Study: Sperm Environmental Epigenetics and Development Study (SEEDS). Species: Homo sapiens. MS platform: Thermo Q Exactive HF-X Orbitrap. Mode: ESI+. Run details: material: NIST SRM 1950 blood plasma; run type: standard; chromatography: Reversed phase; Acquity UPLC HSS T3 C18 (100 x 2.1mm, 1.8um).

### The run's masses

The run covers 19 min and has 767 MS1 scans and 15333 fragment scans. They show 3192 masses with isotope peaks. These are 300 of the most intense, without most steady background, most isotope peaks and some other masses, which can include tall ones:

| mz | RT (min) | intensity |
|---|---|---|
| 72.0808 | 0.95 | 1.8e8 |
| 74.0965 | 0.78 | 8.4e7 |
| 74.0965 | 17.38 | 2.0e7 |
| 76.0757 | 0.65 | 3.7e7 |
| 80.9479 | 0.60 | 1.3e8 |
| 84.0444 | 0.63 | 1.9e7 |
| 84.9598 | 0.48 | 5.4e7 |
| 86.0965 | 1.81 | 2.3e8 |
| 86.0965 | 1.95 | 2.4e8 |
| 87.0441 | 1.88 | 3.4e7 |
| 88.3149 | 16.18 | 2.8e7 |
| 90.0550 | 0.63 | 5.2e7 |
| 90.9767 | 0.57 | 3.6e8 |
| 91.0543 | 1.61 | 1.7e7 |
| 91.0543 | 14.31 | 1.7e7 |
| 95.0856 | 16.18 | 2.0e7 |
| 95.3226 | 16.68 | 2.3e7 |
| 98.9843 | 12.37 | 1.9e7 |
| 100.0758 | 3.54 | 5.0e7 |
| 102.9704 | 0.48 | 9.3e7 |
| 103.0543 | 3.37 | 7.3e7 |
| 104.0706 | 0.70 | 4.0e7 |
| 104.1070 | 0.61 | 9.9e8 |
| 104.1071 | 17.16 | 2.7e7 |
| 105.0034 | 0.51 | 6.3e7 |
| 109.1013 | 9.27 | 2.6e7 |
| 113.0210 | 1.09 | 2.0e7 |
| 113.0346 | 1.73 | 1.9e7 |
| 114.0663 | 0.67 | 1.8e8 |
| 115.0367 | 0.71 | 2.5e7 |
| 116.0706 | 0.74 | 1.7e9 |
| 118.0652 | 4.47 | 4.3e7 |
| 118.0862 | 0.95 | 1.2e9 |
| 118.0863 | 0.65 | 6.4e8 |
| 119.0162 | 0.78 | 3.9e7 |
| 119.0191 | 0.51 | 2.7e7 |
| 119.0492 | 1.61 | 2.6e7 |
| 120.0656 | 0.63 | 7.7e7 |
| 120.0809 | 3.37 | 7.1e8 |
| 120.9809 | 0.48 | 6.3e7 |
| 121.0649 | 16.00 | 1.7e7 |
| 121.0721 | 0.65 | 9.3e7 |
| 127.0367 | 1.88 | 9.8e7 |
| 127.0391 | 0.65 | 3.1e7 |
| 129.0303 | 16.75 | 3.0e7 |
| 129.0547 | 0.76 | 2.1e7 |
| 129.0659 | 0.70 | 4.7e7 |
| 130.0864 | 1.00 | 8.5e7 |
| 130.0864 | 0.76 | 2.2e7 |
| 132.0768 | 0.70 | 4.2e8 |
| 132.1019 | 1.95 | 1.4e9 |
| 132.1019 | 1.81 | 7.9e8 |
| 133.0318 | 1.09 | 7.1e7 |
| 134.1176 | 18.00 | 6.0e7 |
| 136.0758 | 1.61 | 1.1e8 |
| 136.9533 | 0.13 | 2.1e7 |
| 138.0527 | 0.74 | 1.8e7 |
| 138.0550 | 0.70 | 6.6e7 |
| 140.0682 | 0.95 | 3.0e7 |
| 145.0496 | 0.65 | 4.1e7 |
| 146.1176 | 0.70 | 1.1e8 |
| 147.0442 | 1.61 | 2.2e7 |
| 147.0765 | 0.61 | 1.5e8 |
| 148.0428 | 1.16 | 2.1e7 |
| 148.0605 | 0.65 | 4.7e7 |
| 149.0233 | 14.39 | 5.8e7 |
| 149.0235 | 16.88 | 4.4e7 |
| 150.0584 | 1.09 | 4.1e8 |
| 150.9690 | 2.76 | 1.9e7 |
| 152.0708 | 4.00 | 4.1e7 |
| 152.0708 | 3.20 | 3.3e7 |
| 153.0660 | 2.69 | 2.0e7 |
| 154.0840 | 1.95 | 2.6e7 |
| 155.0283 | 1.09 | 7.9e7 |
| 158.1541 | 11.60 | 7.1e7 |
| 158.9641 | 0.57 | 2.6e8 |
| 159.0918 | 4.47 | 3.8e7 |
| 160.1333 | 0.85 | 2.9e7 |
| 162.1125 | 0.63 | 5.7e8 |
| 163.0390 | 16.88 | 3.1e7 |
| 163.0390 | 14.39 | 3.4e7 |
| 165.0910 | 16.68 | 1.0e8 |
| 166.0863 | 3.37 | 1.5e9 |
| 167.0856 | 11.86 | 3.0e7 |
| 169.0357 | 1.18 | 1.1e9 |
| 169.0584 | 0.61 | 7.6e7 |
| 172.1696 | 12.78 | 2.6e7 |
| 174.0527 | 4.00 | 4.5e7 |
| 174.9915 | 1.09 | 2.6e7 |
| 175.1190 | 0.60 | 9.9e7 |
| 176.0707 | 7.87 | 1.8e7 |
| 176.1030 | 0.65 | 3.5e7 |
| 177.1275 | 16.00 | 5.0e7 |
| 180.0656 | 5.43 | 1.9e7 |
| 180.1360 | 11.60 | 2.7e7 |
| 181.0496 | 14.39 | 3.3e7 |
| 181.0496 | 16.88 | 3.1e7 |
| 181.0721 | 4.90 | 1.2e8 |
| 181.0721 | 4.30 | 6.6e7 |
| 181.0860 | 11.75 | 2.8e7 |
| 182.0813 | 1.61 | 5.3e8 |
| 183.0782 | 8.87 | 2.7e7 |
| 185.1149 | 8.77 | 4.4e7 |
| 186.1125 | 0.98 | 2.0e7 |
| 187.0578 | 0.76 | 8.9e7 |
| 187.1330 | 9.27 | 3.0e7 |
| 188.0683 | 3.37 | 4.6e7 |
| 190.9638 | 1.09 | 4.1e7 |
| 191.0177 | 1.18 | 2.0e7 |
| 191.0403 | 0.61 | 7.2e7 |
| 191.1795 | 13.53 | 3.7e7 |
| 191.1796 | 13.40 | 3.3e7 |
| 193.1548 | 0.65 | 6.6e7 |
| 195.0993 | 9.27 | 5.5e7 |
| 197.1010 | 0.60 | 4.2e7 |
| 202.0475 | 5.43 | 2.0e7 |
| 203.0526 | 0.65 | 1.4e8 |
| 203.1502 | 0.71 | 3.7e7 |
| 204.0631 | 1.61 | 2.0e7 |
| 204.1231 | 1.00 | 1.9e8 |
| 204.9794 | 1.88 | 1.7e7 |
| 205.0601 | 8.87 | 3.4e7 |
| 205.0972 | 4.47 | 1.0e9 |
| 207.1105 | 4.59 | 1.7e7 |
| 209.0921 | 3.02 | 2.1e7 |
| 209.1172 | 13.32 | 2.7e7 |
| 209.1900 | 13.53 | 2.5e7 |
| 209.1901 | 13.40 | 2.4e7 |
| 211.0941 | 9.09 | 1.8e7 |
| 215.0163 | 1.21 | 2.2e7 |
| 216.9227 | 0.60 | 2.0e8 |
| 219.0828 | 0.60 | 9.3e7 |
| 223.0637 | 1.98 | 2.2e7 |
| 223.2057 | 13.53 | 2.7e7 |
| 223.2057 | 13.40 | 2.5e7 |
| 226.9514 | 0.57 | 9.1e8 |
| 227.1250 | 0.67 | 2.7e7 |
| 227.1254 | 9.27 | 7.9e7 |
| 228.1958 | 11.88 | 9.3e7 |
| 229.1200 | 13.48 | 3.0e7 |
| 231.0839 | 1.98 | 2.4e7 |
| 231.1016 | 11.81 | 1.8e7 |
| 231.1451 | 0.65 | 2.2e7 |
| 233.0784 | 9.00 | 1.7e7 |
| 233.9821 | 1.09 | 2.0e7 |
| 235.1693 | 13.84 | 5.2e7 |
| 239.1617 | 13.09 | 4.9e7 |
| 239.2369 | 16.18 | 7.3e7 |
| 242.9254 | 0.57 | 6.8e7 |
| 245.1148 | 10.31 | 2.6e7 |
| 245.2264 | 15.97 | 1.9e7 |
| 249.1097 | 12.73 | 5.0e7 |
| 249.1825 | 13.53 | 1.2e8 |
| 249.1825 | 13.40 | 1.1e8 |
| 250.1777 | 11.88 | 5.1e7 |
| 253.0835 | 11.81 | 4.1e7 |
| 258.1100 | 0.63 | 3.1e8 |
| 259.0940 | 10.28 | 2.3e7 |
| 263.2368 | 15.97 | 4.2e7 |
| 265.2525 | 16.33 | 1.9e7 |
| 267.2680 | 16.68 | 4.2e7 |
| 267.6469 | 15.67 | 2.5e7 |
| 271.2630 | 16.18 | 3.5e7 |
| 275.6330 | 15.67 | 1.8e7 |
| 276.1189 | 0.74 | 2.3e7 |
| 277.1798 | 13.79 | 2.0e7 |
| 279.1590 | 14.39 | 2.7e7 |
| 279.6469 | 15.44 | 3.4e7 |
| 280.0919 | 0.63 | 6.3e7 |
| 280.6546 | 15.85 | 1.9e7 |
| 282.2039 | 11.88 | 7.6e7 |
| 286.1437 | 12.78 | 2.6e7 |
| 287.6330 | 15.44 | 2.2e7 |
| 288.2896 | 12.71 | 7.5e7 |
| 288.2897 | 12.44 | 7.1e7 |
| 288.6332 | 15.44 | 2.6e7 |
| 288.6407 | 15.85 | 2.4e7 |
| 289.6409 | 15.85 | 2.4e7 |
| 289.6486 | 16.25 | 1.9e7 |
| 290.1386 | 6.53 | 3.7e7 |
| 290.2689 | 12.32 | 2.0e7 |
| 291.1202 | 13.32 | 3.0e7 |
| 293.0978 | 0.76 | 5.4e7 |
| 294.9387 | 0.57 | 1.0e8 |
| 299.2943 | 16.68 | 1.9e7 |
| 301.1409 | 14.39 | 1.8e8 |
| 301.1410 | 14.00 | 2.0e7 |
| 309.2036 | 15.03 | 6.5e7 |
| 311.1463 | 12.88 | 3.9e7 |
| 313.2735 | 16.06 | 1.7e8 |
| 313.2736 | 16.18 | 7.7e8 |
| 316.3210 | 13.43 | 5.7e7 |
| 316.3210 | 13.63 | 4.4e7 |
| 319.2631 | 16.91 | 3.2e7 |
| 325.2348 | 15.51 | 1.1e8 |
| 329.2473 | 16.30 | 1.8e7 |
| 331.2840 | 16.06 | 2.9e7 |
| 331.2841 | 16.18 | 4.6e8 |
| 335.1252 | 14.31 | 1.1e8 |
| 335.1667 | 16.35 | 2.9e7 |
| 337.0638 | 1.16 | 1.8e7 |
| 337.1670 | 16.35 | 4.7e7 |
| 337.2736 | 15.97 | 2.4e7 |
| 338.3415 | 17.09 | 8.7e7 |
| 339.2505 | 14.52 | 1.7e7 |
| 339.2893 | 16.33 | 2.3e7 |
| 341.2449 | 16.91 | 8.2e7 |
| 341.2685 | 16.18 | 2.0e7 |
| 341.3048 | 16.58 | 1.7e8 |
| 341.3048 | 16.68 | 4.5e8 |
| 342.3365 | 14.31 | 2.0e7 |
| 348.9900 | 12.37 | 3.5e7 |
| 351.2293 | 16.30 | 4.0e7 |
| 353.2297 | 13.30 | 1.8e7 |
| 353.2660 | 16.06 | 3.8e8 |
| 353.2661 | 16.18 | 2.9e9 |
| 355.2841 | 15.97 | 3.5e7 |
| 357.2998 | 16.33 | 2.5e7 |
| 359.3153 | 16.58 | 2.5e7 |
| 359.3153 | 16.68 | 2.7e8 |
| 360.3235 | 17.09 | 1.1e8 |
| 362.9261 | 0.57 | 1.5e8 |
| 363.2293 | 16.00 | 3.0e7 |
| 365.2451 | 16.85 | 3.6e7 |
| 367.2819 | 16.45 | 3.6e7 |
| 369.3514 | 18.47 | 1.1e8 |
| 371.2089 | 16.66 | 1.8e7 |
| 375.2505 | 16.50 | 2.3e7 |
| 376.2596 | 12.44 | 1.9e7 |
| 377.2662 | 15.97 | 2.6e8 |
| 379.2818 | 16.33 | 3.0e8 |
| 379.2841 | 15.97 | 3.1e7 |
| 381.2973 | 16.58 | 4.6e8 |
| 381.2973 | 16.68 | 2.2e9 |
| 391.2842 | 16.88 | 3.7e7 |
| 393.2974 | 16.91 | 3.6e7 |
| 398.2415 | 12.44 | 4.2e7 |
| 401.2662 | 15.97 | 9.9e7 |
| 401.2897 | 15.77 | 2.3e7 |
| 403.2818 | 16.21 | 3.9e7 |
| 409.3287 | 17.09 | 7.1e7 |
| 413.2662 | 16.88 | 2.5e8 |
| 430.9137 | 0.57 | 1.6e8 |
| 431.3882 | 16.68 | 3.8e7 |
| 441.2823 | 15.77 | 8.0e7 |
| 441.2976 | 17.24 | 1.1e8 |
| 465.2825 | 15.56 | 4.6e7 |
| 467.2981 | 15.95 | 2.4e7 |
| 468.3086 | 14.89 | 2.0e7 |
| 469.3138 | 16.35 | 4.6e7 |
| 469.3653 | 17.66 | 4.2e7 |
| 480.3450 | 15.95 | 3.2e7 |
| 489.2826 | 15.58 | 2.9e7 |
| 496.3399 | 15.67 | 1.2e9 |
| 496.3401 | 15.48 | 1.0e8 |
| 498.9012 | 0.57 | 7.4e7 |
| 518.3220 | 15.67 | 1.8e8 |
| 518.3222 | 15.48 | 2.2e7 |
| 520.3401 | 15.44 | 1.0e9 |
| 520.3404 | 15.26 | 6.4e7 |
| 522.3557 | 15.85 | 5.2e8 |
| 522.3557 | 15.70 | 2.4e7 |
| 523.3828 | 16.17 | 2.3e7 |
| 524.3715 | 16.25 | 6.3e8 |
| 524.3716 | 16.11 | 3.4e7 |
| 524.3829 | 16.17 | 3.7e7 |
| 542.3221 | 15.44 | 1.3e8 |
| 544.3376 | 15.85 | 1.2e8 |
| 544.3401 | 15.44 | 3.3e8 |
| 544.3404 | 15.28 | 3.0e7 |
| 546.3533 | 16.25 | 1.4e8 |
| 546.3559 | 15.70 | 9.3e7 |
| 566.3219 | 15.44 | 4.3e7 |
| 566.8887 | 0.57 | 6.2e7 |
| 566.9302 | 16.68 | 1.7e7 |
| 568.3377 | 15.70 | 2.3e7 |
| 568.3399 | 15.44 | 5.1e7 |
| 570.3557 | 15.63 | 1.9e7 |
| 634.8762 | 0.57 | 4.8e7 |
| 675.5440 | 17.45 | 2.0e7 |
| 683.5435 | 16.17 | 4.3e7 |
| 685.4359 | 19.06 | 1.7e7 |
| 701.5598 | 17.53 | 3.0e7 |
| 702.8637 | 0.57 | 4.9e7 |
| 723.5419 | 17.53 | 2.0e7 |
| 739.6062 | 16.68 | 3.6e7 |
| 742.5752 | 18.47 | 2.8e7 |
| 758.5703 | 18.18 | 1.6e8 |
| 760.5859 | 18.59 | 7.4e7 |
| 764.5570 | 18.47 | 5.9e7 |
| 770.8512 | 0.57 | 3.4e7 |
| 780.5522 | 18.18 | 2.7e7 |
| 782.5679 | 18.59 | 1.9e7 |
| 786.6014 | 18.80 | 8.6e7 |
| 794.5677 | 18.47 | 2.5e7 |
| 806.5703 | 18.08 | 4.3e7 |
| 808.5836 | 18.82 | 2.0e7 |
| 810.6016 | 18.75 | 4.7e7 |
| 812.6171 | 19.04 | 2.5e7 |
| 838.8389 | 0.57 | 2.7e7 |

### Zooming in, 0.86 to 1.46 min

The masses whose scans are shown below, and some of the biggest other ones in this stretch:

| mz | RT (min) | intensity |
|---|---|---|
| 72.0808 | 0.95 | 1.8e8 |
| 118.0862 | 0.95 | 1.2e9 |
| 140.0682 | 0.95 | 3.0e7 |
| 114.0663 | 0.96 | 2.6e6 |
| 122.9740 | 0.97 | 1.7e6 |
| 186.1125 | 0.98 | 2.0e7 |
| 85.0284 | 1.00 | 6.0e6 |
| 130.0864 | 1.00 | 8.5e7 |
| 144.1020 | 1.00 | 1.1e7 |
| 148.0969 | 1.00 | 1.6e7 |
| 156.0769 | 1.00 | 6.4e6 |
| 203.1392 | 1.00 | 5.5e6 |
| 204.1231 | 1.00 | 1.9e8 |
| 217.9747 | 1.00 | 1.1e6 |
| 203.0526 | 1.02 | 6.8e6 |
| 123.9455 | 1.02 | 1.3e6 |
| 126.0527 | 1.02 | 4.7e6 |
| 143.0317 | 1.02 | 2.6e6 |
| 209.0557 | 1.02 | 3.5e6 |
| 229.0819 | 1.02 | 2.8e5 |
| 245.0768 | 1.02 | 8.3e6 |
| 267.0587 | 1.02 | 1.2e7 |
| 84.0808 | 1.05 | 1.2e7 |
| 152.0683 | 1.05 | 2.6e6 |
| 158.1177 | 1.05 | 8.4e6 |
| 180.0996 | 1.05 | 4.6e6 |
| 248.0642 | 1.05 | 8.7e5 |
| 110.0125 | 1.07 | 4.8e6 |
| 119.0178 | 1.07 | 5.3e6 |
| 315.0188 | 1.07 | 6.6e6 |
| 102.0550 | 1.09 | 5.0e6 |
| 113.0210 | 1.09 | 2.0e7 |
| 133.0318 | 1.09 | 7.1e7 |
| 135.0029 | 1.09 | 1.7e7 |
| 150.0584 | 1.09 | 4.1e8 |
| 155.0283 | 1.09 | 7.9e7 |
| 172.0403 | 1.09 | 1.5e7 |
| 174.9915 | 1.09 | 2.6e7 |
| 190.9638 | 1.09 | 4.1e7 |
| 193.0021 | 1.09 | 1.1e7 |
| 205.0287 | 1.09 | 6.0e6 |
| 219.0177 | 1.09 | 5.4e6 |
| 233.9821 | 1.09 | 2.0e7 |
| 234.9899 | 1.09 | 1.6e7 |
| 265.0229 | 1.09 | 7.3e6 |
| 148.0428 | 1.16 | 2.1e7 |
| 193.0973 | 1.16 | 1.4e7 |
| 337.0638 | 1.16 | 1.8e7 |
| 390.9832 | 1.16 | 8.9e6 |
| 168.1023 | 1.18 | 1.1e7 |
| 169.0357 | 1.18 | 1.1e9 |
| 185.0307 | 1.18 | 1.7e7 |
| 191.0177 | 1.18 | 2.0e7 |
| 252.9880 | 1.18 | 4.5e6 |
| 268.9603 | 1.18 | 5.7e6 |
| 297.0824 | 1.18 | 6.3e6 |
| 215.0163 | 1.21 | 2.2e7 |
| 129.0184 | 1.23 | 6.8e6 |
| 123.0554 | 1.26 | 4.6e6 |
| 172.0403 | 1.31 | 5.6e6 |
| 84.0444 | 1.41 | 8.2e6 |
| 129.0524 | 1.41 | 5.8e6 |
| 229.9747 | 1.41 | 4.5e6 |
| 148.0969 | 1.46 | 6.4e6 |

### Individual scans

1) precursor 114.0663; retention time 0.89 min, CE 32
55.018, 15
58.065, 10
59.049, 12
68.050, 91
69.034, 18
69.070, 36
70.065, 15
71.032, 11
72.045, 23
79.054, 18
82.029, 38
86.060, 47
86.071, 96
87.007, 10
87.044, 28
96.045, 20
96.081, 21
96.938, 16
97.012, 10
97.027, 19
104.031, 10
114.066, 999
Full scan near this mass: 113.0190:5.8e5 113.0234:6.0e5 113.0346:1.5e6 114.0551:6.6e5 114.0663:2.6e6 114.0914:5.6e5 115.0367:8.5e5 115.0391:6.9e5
Likely Creatinine, CN1CC(=O)NC1=N or a close isomer (C4H7N3O, [M+H]+).

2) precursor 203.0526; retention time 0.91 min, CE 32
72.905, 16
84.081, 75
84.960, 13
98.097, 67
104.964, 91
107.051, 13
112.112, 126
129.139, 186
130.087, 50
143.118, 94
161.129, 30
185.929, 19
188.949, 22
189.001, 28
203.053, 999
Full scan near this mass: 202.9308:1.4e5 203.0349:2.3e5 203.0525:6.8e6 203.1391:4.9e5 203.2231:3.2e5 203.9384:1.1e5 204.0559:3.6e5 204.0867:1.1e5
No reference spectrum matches. No formula scored well.

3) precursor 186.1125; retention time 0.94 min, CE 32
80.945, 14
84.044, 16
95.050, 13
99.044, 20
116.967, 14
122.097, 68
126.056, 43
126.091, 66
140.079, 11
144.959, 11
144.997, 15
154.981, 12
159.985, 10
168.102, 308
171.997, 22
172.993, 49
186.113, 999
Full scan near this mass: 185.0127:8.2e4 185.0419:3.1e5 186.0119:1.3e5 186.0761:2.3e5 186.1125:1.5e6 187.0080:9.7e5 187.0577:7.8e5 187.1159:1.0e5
C9H16NO3+; most likely C9H15NO3 as [M+H]+. No structure assigned. Estimated probability 0.88.
Peak assignments:
84.044 C4H6NO+
95.050 C6H7O+
99.044 C5H7O2+
122.097 C8H12N+
126.056 C6H8NO2+
126.091 C7H12NO+
168.102 C9H14NO2+
186.113 C9H16NO3+ precursor
Ranked candidates for C9H15NO3 [M+H]+:
Ecgonine, CN1C2CCC1C(C(=O)O)C(O)C2 0.15
CC1(O)CN2CCCC2C1C(=O)O 0.07
Otonecine, CN1CC=C(CO)C(=O)C(O)CC1 0.03
other 0.75

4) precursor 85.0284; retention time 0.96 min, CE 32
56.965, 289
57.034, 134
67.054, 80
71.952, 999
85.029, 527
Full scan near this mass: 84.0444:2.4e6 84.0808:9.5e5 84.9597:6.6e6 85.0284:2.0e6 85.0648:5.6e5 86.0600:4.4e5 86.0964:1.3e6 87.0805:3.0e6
Ion formula C4H5O2+; adduct and structure open. A better scan would help confirm this. The spectrum may be mixed.

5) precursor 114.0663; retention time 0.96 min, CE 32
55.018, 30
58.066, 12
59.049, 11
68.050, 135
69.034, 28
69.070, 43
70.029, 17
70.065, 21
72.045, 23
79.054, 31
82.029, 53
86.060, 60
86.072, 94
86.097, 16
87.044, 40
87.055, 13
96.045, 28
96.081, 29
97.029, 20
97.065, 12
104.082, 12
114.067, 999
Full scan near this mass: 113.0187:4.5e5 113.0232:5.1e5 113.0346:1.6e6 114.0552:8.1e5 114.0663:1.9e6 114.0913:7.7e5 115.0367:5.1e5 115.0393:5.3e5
Ion formula C4H8N3O+; adduct and structure open.

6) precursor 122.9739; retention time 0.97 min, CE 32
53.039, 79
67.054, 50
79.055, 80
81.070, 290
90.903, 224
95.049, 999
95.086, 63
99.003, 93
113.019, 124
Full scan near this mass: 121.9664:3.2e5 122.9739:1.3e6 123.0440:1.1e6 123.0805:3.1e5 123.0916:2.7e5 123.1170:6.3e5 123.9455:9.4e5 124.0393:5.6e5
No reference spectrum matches. No formula scored well. The spectrum may be mixed.

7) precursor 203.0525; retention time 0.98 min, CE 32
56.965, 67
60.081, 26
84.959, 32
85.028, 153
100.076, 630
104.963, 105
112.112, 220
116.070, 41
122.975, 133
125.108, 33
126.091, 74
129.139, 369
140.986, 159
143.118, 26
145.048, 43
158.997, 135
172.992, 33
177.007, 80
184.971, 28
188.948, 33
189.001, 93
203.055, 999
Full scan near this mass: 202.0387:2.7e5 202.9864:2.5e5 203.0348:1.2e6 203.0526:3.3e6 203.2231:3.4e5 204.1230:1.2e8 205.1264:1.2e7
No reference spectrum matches. No formula scored well.

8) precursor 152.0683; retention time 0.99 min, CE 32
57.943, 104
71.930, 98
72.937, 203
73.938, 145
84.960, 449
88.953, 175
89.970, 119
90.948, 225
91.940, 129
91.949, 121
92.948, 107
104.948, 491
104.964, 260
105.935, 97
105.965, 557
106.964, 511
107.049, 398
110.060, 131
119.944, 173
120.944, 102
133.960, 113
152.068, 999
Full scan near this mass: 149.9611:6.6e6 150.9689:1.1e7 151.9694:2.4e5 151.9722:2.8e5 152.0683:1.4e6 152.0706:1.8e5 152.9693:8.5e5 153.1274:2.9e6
Ion formula C6H11NNaO2+; adduct and structure open. This ion alone may not settle the call. Much of the strong signal is not assigned to this ion.

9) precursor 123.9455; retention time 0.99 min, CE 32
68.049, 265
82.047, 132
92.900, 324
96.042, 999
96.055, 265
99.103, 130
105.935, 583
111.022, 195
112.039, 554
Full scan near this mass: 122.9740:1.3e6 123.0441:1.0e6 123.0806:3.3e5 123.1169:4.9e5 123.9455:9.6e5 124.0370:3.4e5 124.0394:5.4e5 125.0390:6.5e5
Probably not a sample metabolite as such: iron adduct ion, FeH4O4+. A better scan would help confirm this. Estimated probability 0.94. The spectrum may be mixed.

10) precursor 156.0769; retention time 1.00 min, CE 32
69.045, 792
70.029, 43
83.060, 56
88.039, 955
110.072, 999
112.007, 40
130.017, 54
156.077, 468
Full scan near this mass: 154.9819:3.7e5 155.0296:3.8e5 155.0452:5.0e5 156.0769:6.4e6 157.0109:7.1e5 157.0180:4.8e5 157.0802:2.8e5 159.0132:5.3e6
[M+H]+, C6H9N3O2, NC(Cn1cccn1)C(=O)O, 3-(1-Pyrazolyl)-alanine [level 2].
Peak assignments:
69.045 C3H5N2+
70.029 C3H4NO+
83.060 C4H7N2+
88.039 C3H6NO2+
110.072 C5H8N3+
156.077 C6H10N3O2+ precursor

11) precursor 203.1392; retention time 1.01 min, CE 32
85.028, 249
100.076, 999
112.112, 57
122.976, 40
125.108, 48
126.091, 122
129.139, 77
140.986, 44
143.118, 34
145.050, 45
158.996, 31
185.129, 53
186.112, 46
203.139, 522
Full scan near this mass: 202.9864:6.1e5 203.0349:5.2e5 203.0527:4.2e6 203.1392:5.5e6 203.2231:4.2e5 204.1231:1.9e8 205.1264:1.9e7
Appears at about the same time as scan 3, and together they fit one molecule, C9H15NO3, as [M+H]+ there and [M+NH4]+ here. That would make the ion C9H19N2O3+.
Peak assignments:
85.028 C4H5O2+
100.076 C5H10NO+
112.112 C7H14N+
125.108 C7H13N2+
126.091 C7H12NO+
129.139 C7H17N2+
185.129 C9H17N2O2+
186.112 C9H16NO3+
203.139 C9H19N2O3+ precursor
Ranked candidates for C9H18N2O3 [M+H]+:
N-Acetylisoputreanine, CC(=O)NCCCNCCCC(=O)O 0.18
other 0.82

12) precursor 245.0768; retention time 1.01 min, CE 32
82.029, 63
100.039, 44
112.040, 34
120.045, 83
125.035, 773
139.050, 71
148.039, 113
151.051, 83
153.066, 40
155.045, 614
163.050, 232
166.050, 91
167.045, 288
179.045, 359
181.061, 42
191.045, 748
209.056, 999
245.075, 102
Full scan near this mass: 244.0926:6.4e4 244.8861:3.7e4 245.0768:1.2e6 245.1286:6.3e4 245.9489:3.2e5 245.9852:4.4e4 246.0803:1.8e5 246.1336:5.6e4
C9H12N2O6, seen as [M+H]+. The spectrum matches Pseudouridine, c1(C2OC(CO)C(O)C2O)c[nH]c(=O)[nH]c1=O (MSI level 2).
Peak assignments:
82.029 C4H4NO+
100.039 C4H6NO2+
112.040 C5H6NO2+
120.045 C7H6NO+
125.035 C5H5N2O2+
139.050 C6H7N2O2+
148.039 C8H6NO2+
151.051 C7H7N2O2+
153.066 C7H9N2O2+
155.045 C6H7N2O3+
163.050 C8H7N2O2+
166.050 C8H8NO3+
167.045 C7H7N2O3+
179.045 C8H7N2O3+
181.061 C8H9N2O3+
191.045 C9H7N2O3+
209.056 C9H9N2O4+
245.075 C9H13N2O6+ precursor

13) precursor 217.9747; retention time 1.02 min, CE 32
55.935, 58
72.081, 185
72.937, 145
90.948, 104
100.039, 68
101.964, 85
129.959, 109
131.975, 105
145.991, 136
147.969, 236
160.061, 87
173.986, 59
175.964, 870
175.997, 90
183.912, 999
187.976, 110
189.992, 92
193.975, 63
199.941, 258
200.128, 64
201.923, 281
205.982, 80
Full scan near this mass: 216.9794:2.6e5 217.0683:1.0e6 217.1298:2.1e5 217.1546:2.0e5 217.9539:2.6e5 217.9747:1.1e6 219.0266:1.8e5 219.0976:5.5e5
Reads as inorganic or metal-containing ion. Estimated probability 0.65.

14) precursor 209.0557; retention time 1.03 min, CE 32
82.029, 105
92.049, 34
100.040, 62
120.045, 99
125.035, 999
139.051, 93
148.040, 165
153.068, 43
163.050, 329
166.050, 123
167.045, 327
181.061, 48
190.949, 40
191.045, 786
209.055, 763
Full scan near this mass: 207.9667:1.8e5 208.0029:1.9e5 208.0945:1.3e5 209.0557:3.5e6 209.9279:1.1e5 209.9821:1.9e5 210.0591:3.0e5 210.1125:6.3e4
Comes out with scan 12, and together they fit one molecule, C9H12N2O6, as [M+H]+ there and [M+H-2H2O]+ here. That would make the ion C9H9N2O4+.
Peak assignments:
82.029 C4H4NO+
100.040 C4H6NO2+
120.045 C7H6NO+
125.035 C5H5N2O2+
139.051 C6H7N2O2+
148.040 C8H6NO2+
163.050 C8H7N2O2+
166.050 C8H8NO3+
167.045 C7H7N2O3+
181.061 C8H9N2O3+
191.045 C9H7N2O3+
209.055 C9H9N2O4+ precursor

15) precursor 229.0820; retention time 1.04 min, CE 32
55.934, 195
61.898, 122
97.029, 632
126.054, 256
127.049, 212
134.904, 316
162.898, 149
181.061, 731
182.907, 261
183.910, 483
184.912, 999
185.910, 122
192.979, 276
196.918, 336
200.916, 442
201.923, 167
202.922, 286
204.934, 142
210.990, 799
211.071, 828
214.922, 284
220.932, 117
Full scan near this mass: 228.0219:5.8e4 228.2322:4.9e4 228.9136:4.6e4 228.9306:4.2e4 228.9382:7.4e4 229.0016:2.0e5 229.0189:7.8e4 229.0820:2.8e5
Ion formula C9H13N2O5+; adduct and structure open. This ion alone may not settle the call. The spectrum may be mixed.

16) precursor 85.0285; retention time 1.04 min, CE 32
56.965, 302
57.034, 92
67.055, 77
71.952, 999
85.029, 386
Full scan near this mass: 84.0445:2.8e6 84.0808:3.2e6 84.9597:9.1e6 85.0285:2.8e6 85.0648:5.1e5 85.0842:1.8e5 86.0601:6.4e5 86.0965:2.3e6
Ion formula C4H5O2+; adduct and structure open. A better scan would help confirm this. The spectrum may be mixed.

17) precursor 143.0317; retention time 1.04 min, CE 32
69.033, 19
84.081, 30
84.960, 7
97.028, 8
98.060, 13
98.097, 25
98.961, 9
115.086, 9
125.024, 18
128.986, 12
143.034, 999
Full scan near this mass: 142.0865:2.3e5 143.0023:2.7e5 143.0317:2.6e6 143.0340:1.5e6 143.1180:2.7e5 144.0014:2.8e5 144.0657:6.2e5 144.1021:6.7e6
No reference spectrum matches. No formula scored well. The spectrum may be mixed.

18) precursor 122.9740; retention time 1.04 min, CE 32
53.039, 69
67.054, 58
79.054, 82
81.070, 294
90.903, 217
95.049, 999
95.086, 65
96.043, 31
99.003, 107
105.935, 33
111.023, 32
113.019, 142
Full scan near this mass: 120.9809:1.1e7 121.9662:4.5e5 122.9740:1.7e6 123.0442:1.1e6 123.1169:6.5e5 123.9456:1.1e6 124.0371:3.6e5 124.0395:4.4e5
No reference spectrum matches. No formula scored well. The spectrum may be mixed.

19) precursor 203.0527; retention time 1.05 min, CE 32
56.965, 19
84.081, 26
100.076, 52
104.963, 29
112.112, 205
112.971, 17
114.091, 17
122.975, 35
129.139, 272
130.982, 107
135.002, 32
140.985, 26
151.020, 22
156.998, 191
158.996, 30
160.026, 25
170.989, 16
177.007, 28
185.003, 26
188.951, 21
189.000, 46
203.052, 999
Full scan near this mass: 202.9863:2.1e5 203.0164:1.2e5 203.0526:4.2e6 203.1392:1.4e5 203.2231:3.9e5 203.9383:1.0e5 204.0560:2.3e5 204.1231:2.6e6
Ion formula probably C6H12NaO6+. A better scan would help confirm this.

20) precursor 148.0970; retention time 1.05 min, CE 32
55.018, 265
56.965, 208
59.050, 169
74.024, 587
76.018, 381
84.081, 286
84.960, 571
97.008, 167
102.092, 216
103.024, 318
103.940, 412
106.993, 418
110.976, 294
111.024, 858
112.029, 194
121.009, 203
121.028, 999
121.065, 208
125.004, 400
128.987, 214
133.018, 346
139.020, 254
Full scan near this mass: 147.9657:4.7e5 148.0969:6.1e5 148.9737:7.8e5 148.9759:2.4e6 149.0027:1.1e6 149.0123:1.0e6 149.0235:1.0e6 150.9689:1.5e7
Ion formula probably C6H14NO3+. Much of the strong signal is not assigned to this ion. The spectrum may be mixed.

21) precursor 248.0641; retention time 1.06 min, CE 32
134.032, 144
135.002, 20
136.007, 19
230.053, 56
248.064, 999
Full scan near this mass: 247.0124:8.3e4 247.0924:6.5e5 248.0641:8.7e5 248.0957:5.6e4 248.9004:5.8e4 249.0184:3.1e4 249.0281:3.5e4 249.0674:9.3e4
Ion formula C9H11N3NaO4+; adduct and structure open. Estimated probability 0.92.
Peak assignments:
134.032 C4H5N3NaO+
230.053 C9H9N3NaO3+
248.064 C9H11N3NaO4+ precursor
Ranked candidates for C9H11N3O4 [M+Na]+:
3'-deoxy-3',4'-didehydro-cytidine, Nc1ccn(C2OC(CO)=CC2O)c(=O)n1 0.13
Nc1ccn(C2OC3COC2C3O)c(=O)n1 0.09
other 0.78

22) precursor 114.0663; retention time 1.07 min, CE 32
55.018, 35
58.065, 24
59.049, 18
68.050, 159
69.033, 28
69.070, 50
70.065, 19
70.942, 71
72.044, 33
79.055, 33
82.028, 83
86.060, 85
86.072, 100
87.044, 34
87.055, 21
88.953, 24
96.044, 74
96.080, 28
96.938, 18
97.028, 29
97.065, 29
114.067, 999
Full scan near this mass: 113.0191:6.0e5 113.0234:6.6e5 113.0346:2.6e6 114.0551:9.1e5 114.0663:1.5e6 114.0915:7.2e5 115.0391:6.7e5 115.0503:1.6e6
Ion formula C4H8N3O+; adduct and structure open. The spectrum may be mixed.

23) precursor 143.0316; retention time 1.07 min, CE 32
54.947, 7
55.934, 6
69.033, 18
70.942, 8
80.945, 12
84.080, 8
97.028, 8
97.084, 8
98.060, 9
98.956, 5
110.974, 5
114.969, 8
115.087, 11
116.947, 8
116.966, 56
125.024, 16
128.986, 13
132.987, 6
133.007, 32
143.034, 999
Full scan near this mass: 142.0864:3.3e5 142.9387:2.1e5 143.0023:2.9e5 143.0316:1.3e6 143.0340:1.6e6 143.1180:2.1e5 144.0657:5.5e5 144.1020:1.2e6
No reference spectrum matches. No formula scored well. The spectrum may be mixed.

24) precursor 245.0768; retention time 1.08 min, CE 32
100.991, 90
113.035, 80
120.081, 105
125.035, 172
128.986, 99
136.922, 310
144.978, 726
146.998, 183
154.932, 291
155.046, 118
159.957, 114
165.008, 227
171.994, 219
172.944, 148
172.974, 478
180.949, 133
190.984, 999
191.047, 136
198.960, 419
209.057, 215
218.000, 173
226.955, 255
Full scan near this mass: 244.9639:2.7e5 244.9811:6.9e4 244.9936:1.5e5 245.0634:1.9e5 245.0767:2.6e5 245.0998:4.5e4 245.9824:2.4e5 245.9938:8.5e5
Ion formula C9H13N2O6+; adduct and structure open. A better scan would help confirm this. Much of the strong signal is not assigned to this ion. The spectrum may be mixed.

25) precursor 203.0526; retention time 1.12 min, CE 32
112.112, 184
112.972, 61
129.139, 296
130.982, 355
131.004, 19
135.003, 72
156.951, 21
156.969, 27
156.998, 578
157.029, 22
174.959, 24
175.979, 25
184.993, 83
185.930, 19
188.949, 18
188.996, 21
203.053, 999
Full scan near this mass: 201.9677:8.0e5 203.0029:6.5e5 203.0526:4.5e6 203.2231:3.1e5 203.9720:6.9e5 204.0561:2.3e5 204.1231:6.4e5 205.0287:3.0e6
Ion formula probably C6H12NaO6+. A better scan would help confirm this. Much of the strong signal is not assigned to this ion.

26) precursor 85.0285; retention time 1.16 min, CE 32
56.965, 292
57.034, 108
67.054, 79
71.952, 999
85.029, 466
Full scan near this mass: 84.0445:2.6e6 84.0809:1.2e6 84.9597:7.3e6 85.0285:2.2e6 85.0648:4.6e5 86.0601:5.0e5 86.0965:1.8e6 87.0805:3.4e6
Ion formula probably C4H5O2+. A better scan would help confirm this. The spectrum may be mixed.

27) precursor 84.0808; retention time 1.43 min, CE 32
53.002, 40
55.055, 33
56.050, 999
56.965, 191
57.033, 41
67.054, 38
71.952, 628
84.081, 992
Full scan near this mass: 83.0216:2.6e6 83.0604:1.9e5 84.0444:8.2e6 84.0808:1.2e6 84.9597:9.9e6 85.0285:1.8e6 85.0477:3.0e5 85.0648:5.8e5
Ion formula C5H10N+; adduct and structure open. A better scan would help confirm this. Estimated probability 0.97. The spectrum may be mixed.
Peak assignments:
56.050 C3H6N+
84.081 C5H10N+ precursor
Ranked candidates for C5H11NO [M+H-H2O]+:
N-Butylformamide, CCCCNC=O 0.08
Pentanamide, CCCCC(N)=O 0.04
N-Isobutylformamide, CC(C)CNC=O 0.03
Diethylformamide, CCN(C=O)CC 0.03
other 0.82

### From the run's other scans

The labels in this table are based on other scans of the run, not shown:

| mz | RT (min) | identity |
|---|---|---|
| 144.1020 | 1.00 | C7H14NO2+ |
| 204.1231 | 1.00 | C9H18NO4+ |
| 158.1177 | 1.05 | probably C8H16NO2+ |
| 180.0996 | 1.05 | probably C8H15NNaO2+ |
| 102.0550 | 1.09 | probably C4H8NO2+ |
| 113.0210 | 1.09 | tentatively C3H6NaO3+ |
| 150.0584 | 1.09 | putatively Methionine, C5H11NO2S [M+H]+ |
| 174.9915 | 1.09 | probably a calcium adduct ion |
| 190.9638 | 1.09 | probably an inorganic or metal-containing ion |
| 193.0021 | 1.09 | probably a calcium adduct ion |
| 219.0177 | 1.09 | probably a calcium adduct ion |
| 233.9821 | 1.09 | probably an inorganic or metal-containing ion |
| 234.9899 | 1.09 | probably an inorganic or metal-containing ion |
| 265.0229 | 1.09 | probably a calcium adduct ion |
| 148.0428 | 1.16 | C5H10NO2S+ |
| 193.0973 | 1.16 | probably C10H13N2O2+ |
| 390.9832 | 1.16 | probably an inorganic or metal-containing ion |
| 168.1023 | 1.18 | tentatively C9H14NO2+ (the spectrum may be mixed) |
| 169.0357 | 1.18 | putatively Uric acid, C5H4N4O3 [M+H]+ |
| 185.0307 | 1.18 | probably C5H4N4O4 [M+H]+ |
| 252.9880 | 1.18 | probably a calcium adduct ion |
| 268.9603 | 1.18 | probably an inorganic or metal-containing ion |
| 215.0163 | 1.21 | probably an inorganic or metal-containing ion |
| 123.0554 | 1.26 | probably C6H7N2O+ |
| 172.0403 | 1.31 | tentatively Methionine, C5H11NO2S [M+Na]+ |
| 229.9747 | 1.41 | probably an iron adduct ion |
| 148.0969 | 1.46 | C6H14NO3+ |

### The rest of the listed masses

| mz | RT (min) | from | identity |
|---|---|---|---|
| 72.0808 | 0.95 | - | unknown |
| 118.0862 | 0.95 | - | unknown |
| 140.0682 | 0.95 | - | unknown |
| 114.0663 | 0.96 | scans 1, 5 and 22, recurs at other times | likely Creatinine or an isomer, C4H7N3O [M+H]+ (perhaps background, or a peak's tail) |
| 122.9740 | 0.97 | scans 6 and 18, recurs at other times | unknown (perhaps background, or a peak's tail) |
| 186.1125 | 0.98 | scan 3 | probably C9H15NO3 [M+H]+ |
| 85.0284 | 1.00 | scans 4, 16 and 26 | probably C4H5O2+ (the spectrum may be mixed) |
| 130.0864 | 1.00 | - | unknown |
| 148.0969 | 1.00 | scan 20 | tentatively C6H14NO3+ (the spectrum may be mixed) |
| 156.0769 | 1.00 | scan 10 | putatively 3-(1-Pyrazolyl)-alanine, C6H9N3O2 [M+H]+ |
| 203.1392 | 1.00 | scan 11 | C9H19N2O3+ |
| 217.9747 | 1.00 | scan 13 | probably an inorganic or metal-containing ion |
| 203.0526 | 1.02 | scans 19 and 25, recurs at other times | tentatively C6H12NaO6+ (perhaps background, or a peak's tail) |
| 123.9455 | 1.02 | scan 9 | probably an iron adduct ion |
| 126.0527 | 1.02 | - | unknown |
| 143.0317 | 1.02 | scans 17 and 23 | unknown |
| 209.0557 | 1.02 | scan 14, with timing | probably [M+H-2H2O]+ of the molecule that gives 245.0768 (putatively Pseudouridine) |
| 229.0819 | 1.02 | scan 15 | probably C9H13N2O5+ (the spectrum may be mixed) |
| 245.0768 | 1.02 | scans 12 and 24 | putatively Pseudouridine, C9H12N2O6 [M+H]+ |
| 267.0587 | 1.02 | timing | probably [M+Na]+ of the molecule that gives 245.0768 (putatively Pseudouridine) |
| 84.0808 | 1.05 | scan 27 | probably C5H10N+ (the spectrum may be mixed) |
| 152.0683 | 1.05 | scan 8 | probably C6H11NNaO2+ (the spectrum may be mixed) |
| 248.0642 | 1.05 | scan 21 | C9H11N3NaO4+ |
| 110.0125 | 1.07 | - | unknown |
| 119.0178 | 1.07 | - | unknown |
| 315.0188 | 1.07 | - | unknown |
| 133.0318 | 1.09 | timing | probably [M+H-NH3]+ of the molecule that gives 150.0584 (putatively Methionine) |
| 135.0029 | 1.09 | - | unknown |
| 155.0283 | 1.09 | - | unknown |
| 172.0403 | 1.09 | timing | probably [M+Na]+ of the molecule that gives 150.0584 (putatively Methionine) |
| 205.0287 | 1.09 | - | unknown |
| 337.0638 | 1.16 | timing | probably [2M+H]+ of the molecule that gives 169.0357 (putatively Uric acid) |
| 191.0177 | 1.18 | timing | probably [M+Na]+ of the molecule that gives 169.0357 (putatively Uric acid) |
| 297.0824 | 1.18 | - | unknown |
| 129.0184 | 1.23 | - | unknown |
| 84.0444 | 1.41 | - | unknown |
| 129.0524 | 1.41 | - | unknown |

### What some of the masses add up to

- At 1.02 min, 3 masses probably come from one molecule, putatively Pseudouridine (C9H12N2O6): 245.0768 [M+H]+, 267.0587 [M+Na]+ and 209.0557 [M+H-2H2O]+.
- At 1.09 min, 3 masses probably come from one molecule, putatively Methionine (C5H11NO2S): 150.0584 [M+H]+, 172.0403 [M+Na]+ and 133.0318 [M+H-NH3]+.
- At 1.18 min, 3 masses probably come from one molecule, putatively Uric acid (C5H4N4O3): 169.0357 [M+H]+, 191.0177 [M+Na]+ and 337.0638 [2M+H]+.